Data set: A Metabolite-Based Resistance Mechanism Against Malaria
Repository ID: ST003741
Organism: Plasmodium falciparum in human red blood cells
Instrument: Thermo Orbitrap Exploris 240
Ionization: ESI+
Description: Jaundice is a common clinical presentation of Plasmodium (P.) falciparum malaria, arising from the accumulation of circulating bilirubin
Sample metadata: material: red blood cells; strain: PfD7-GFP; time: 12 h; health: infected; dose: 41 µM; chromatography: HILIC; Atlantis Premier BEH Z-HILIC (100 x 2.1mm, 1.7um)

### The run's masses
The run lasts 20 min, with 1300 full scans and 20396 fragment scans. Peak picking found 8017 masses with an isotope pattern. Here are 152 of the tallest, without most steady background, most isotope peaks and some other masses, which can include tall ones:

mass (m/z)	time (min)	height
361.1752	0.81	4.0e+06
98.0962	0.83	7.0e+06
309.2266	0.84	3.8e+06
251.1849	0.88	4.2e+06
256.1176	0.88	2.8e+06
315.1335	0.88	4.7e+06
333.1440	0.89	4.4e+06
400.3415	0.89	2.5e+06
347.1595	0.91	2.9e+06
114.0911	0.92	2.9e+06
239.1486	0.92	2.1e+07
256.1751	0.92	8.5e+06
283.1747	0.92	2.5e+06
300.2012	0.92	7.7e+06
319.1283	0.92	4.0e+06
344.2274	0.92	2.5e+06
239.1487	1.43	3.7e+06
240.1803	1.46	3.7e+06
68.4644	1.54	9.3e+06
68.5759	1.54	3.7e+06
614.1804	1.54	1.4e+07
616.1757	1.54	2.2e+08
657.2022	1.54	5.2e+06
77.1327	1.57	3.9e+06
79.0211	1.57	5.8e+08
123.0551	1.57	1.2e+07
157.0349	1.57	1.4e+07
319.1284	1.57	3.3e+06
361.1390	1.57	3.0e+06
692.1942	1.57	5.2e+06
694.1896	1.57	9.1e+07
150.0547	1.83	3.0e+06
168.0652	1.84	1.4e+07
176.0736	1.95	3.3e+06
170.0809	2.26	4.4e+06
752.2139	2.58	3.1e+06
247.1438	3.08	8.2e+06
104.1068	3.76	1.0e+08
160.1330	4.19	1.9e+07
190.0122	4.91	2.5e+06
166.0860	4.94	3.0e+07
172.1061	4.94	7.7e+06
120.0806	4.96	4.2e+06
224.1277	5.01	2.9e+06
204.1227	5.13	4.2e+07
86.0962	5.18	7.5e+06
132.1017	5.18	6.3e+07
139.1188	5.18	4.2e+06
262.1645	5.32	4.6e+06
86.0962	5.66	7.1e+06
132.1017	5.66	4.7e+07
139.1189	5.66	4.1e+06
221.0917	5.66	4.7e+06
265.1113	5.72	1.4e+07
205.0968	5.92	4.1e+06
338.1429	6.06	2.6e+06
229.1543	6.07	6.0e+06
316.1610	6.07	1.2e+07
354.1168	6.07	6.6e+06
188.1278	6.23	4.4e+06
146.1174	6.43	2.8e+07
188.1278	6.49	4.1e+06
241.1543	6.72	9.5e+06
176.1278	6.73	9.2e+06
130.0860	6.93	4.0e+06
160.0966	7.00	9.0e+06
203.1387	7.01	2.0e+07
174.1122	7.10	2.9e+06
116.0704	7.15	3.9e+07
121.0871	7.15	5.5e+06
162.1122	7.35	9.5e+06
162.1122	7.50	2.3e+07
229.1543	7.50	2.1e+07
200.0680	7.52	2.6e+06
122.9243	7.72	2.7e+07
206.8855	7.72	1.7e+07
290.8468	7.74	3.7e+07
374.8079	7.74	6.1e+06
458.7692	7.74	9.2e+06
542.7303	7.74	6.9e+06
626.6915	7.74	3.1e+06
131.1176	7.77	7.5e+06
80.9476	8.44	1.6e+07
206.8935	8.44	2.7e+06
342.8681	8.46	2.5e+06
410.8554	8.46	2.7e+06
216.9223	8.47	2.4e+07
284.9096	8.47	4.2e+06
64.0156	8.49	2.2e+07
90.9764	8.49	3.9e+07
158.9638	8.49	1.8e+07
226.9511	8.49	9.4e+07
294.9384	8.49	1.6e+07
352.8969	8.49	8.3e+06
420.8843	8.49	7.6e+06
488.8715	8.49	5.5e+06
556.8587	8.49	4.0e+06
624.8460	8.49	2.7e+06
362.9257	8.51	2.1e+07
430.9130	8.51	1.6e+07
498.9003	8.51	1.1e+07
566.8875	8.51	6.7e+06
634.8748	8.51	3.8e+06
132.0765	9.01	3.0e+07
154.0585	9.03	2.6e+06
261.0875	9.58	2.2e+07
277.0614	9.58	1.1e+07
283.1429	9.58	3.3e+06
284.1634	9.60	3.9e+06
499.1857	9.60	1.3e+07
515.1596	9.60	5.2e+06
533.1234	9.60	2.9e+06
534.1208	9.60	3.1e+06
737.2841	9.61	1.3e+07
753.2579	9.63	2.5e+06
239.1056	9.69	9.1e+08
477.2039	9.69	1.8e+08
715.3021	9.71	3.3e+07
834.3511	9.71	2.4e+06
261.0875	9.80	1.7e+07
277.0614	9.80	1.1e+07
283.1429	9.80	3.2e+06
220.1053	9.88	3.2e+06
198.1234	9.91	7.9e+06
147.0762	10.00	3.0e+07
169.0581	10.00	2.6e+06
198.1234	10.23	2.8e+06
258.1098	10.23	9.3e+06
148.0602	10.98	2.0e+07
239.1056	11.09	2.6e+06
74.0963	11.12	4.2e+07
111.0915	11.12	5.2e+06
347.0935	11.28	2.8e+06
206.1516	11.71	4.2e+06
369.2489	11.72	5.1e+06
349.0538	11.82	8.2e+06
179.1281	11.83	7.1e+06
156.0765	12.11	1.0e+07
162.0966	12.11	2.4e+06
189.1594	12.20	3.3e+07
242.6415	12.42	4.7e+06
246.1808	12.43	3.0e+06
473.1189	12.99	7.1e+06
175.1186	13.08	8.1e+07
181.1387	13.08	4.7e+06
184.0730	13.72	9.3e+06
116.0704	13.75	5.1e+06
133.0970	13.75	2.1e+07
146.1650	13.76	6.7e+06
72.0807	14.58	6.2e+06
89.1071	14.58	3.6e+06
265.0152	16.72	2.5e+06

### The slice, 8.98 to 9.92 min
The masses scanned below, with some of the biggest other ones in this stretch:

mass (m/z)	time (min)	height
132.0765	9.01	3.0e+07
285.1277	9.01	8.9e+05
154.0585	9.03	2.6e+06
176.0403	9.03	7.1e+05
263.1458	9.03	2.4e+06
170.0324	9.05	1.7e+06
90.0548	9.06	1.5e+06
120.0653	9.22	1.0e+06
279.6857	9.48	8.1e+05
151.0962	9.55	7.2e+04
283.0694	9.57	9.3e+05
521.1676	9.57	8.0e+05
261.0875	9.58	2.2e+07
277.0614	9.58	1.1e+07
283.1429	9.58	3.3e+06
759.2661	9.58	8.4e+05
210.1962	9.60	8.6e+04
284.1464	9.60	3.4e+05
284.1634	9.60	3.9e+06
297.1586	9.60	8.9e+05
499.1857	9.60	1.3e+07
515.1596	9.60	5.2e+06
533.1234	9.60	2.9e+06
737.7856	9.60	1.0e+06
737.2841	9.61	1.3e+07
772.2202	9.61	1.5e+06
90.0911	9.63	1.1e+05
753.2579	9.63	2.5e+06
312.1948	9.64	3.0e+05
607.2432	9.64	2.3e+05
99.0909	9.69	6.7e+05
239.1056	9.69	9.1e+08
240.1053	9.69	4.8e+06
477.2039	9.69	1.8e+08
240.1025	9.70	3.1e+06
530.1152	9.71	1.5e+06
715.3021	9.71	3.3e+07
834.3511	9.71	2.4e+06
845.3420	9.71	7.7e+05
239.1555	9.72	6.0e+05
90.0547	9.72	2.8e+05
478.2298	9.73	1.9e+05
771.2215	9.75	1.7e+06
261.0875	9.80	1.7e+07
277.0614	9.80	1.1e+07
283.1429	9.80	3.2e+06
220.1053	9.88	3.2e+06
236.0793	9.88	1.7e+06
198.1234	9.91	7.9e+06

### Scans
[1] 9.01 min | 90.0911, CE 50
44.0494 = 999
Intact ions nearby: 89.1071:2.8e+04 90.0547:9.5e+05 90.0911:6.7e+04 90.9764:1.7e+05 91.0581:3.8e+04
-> Ion C4H12NO+, likely [M+H]+ of C4H11NO; structure open. Estimated probability 0.99.
Candidates for C4H11NO [M+H]+, with the chance of each:
- 0.30 Dimethylethanolamine, CN(C)CCO
- 0.29 2-(ethylamino)ethanol, CCNCCO
- 0.41 none of these
Peaks:
- 44.0494 C2H6N+ loss of C2H6O

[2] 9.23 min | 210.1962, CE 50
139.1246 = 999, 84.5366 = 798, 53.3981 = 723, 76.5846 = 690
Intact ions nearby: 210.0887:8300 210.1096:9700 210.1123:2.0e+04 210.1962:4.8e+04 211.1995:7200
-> Ion formula C12H24N3+; adduct and structure open. A better scan would help confirm this. Much of the strong signal is not assigned to this ion. The spectrum may be mixed.

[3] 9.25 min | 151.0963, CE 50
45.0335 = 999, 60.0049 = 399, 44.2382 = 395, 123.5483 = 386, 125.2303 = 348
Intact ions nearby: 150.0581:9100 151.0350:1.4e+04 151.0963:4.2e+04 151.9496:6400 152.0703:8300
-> Ion formula C6H15O4+; adduct and structure open. A better scan would help confirm this. Much of the strong signal is not assigned to this ion.

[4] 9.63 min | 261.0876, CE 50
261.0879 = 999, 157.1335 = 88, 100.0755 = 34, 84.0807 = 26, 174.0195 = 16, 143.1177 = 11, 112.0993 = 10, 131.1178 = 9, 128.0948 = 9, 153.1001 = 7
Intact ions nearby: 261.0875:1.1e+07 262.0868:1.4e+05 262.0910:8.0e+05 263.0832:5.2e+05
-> [M+Na]+ of C8H18N2O4S: 4-(2-Hydroxyethyl)-1-piperazineethanesulfonic acid, O=S(=O)(O)CCN1CCN(CCO)CC1. Estimated probability 0.98. Likely class: Diazinanes.
Candidates for C8H18N2O4S [M+Na]+, with the chance of each:
- 0.98 4-(2-Hydroxyethyl)-1-piperazineethanesulfonic acid, O=S(=O)(O)CCN1CCN(CCO)CC1
- 0.02 none of these
Peaks:
- 84.0807 C5H10N+
- 100.0755 C5H10NO+
- 131.1178 C6H15N2O+ (piece *N1CCN(CCO)CC1)
- 143.1177 C7H15N2O+ (piece *CN1CCN(CCO)CC1)
- 153.1001 C6H14N2NaO+
- 157.1335 C8H17N2O+ (piece *CCN1CCN(CCO)CC1)
- 174.0195 C4H9NNaO3S+ loss of C4H9NO
- 261.0879 precursor

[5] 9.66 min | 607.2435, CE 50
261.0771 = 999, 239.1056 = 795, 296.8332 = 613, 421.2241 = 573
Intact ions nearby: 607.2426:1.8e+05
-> Best ion formula, uncertain: C36H35N2O7+. A better scan would help confirm this.

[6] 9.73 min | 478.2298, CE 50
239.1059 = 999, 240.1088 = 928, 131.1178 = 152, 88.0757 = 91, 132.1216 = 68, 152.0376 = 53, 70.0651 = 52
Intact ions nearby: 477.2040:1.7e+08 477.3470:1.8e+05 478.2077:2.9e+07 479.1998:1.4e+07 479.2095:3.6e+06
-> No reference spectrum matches. No formula scored well. The spectrum may be mixed.

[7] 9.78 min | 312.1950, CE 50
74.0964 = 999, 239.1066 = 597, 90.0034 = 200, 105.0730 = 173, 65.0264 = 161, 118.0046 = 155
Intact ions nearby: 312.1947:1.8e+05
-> Best ion formula, uncertain: C20H26NO2+. Estimated probability 0.52.
Candidates for C20H25NO2 [M+H]+, with the chance of each:
- 0.11 4-(diethylamino)-2,2-diphenylbutanoic acid, CCN(CC)CCC(C(=O)O)(c1ccccc1)c1ccccc1
- 0.89 none of these
Peaks:
- 65.0264 C4H3N+•
- 74.0964 C4H12N+
- 239.1066 C16H15O2+ loss of C4H11N

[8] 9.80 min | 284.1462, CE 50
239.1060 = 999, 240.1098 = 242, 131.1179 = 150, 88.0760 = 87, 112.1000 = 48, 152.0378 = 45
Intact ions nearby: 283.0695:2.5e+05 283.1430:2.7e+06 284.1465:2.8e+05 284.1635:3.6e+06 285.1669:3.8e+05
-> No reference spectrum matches. No formula scored well. The spectrum may be mixed.

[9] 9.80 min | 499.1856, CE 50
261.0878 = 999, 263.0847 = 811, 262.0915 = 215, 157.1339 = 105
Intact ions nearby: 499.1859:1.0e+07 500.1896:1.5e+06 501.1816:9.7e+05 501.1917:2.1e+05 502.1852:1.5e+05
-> Appears at about the same time as scan 4, and together they fit one molecule, C8H18N2O4S, as [M+Na]+ there and [2M+Na]+ here. That would make the ion C16H36N4NaO8S2+.
Peaks:
- 157.1339 C8H17N2O+

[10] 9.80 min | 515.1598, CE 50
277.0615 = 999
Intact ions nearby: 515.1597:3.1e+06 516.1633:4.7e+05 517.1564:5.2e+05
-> Appears at about the same time as scan 4, and the two masses fit one molecule, C8H18N2O4S, as [M+Na]+ there and [2M+K]+ here. The ion is then C16H36KN4O8S2+.

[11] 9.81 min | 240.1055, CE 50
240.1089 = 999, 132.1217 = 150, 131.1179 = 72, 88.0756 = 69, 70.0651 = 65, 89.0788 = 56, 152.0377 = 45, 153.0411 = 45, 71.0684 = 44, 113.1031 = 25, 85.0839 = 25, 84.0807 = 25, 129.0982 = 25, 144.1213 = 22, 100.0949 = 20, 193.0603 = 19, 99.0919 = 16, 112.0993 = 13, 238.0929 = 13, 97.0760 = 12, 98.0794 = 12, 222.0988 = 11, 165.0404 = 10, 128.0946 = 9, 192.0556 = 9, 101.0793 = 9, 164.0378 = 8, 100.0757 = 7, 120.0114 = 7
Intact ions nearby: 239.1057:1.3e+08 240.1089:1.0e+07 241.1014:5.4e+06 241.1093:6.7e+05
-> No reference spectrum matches. No formula scored well. The spectrum may be mixed.

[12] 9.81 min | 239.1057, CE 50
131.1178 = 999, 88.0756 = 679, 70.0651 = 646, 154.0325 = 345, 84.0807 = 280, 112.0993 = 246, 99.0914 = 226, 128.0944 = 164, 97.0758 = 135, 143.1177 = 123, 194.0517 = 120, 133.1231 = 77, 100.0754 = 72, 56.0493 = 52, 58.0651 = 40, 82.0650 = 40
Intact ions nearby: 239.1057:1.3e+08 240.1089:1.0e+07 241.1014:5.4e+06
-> C8H18N2O4S, [M+H]+: 4-(2-Hydroxyethyl)-1-piperazineethanesulfonic acid or an isomer (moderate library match). O=S(=O)([O-])CCN1CC[NH+](CCO)CC1. Class: Organoheterocyclic compounds > Diazinanes.
Peaks:
- 58.0651 C3H8N+
- 70.0651 C4H8N+
- 84.0807 C5H10N+
- 88.0756 C4H10NO+
- 97.0758 C5H9N2+
- 99.0914 C5H11N2+
- 100.0754 C5H10NO+
- 131.1178 C6H15N2O+
- 143.1177 C7H15N2O+ loss of CH4O3S

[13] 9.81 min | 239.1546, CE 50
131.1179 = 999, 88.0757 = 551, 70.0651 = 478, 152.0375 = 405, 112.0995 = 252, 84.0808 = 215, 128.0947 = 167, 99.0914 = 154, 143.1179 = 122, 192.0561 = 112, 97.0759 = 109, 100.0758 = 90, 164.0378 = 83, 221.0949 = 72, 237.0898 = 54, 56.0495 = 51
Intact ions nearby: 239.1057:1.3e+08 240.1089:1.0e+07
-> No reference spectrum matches. No formula scored well. The spectrum may be mixed.

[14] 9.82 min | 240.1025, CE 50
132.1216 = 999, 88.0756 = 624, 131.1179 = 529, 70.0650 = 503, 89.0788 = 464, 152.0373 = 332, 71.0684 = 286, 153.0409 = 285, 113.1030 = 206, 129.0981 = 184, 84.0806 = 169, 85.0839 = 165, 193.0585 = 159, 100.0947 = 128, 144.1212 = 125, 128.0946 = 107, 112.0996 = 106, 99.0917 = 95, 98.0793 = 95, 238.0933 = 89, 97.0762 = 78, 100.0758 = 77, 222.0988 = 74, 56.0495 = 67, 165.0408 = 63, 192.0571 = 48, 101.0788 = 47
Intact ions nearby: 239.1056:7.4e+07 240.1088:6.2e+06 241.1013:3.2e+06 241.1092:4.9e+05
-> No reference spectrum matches. No formula scored well. The spectrum may be mixed.

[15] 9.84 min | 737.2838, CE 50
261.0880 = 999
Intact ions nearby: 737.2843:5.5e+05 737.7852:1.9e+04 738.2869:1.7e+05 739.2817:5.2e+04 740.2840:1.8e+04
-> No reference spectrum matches. Tentative formulas, best first: C26H50N4O18P+, score 0.42.

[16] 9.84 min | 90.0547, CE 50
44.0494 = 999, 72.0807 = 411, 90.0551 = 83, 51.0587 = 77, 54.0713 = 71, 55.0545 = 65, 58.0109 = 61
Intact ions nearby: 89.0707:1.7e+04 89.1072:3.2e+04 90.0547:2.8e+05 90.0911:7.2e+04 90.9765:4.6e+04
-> Ion C3H8NO2+, likely [M+H]+ of C3H7NO2; structure open. Estimated probability 0.95.
Candidates for C3H7NO2 [M+H]+, with the chance of each:
- 0.23 Sarcosine, CNCC(=O)O
- 0.05 beta-Alanine, NCCC(=O)O
- 0.72 none of these
Peaks:
- 44.0494 C2H6N+ loss of CH2O2
- 90.0551 precursor

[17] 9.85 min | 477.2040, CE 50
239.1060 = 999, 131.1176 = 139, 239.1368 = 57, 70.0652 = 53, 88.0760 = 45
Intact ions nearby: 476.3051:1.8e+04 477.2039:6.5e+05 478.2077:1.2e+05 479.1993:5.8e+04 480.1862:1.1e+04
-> Appears at about the same time as scan 12, and together they fit one molecule, C8H18N2O4S, as [M+H]+ there and [2M+H]+ here. That would make the ion C16H37N4O8S2+.
Peaks:
- 70.0652 C4H8N+
- 88.0760 C4H10NO+
- 131.1176 C6H15N2O+

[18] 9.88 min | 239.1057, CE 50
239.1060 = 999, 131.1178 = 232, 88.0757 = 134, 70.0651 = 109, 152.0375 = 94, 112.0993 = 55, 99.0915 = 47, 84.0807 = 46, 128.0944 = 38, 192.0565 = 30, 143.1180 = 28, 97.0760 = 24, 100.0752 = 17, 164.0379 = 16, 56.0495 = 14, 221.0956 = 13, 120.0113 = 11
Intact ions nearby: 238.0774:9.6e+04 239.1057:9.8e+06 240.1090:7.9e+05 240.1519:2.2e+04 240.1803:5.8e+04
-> Putatively 4-(2-Hydroxyethyl)-1-piperazineethanesulfonic acid (C8H18N2O4S, [M+H]+): O=S(=O)([O-])CCN1CC[NH+](CCO)CC1 A positional isomer or stereoisomer could give the same spectrum.
Peaks:
- 70.0651 C4H8N+
- 84.0807 C5H10N+
- 88.0757 C4H10NO+
- 97.0760 C5H9N2+
- 99.0915 C5H11N2+
- 100.0752 C5H10NO+
- 131.1178 C6H15N2O+
- 143.1180 C7H15N2O+ loss of CH4O3S
- 152.0375 C4H10NO3S+ loss of C4H9NO
- 164.0379 C5H10NO3S+ loss of C3H9NO
- 221.0956 C8H17N2O3S+ loss of H2O
- 239.1060 precursor

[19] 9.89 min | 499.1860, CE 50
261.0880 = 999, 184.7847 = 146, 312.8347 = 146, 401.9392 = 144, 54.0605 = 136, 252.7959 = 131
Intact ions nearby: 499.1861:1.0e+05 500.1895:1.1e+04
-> This mass peaks at the same time as that of scan 4, and together they fit one molecule, C8H18N2O4S, as [M+Na]+ there and [2M+Na]+ here. Likely 4-(2-Hydroxyethyl)-1-piperazineethanesulfonic acid, O=S(=O)(O)CCN1CCN(CCO)CC1 (C8H18N2O4S, [2M+Na]+). Estimated probability 0.88. Likely class: Diazinanes. This ion alone may not settle the call.

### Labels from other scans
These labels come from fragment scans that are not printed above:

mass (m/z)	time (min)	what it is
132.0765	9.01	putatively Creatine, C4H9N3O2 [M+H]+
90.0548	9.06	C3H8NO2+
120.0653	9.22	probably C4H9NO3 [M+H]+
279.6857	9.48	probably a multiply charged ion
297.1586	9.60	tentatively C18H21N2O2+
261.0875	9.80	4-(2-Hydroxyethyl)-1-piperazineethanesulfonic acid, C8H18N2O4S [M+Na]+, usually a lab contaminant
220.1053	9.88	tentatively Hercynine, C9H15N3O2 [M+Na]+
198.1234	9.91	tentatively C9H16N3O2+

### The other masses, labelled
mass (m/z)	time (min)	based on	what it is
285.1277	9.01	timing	probably [2M+Na]+ of the molecule that gives 132.0765 (putatively Creatine)
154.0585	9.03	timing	probably [M+Na]+ of the molecule that gives 132.0765 (putatively Creatine)
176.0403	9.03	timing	probably [M+2Na-H]+ of the molecule that gives 132.0765 (putatively Creatine)
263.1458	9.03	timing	probably [2M+H]+ of the molecule that gives 132.0765 (putatively Creatine)
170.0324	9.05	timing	probably [M+K]+ of the molecule that gives 132.0765 (putatively Creatine)
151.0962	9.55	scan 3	probably C6H15O4+ (the spectrum may be mixed)
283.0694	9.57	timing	probably [M+2Na-H]+ of the molecule that gives 261.0875 (C8H18N2O4S), usually a lab contaminant
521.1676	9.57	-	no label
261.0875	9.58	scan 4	4-(2-Hydroxyethyl)-1-piperazineethanesulfonic acid, C8H18N2O4S [M+Na]+, usually a lab contaminant
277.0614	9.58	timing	probably [M+K]+ of the molecule that gives 261.0875 (C8H18N2O4S), usually a lab contaminant
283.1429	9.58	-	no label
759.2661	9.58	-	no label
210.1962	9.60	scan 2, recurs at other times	probably C12H24N3+ (the spectrum may be mixed) (perhaps background, or a peak's tail)
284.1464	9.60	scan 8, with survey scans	probably an isotope peak of 283.1429
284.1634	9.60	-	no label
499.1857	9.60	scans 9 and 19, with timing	probably [2M+Na]+ of the molecule that gives 261.0875 (C8H18N2O4S), usually a lab contaminant
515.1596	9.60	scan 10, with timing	probably [2M+K]+ of the molecule that gives 261.0875 (C8H18N2O4S), usually a lab contaminant
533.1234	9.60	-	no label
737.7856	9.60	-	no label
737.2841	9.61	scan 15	no label
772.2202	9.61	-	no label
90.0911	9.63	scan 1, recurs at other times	probably C4H11NO [M+H]+ (perhaps background, or a peak's tail)
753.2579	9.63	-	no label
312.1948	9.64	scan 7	tentatively C20H26NO2+
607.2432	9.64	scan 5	tentatively C36H35N2O7+
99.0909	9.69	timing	probably an in-source fragment of the molecule that gives 239.1056 (C8H18N2O4S), usually a lab contaminant
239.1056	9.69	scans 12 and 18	putatively 4-(2-Hydroxyethyl)-1-piperazineethanesulfonic acid, C8H18N2O4S [M+H]+, usually a lab contaminant
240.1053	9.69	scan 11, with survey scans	probably an isotope peak of 239.1056
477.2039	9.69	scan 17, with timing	probably [2M+H]+ of the molecule that gives 239.1056 (C8H18N2O4S), usually a lab contaminant
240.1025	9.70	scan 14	no label
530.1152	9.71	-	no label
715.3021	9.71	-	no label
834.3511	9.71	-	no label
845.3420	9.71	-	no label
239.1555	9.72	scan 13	no label
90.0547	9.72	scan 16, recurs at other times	probably C3H7NO2 [M+H]+ (perhaps background, or a peak's tail)
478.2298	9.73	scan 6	no label
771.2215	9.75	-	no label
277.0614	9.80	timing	probably [M+K]+ of the molecule that gives 261.0875 (C8H18N2O4S), usually a lab contaminant
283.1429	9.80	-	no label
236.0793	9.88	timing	probably [M+K]+ of the molecule that gives 220.1053 (tentatively Hercynine)

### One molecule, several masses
- At 9.01 min, 6 masses probably come from one molecule, putatively Creatine (C4H9N3O2): 132.0765 [M+H]+, 154.0585 [M+Na]+, 170.0324 [M+K]+, 176.0403 [M+2Na-H]+, 263.1458 [2M+H]+ and 285.1277 [2M+Na]+.
- At 9.58 min, 5 masses probably come from one molecule, 4-(2-Hydroxyethyl)-1-piperazineethanesulfonic acid (C8H18N2O4S), usually a lab contaminant: 261.0875 [M+Na]+, 277.0614 [M+K]+, 283.0694 [M+2Na-H]+, 499.1857 [2M+Na]+ and 515.1596 [2M+K]+.
- At 9.69 min, 3 masses probably come from one molecule, putatively 4-(2-Hydroxyethyl)-1-piperazineethanesulfonic acid (C8H18N2O4S), usually a lab contaminant: 239.1056 [M+H]+, 477.2039 [2M+H]+ and 99.0909 fragment.
- At 9.80 min, 2 masses probably come from one molecule, 4-(2-Hydroxyethyl)-1-piperazineethanesulfonic acid (C8H18N2O4S), usually a lab contaminant: 261.0875 [M+Na]+ and 277.0614 [M+K]+.
- At 9.88 min, 2 masses probably come from one molecule, tentatively Hercynine (C9H15N3O2): 220.1053 [M+Na]+ and 236.0793 [M+K]+.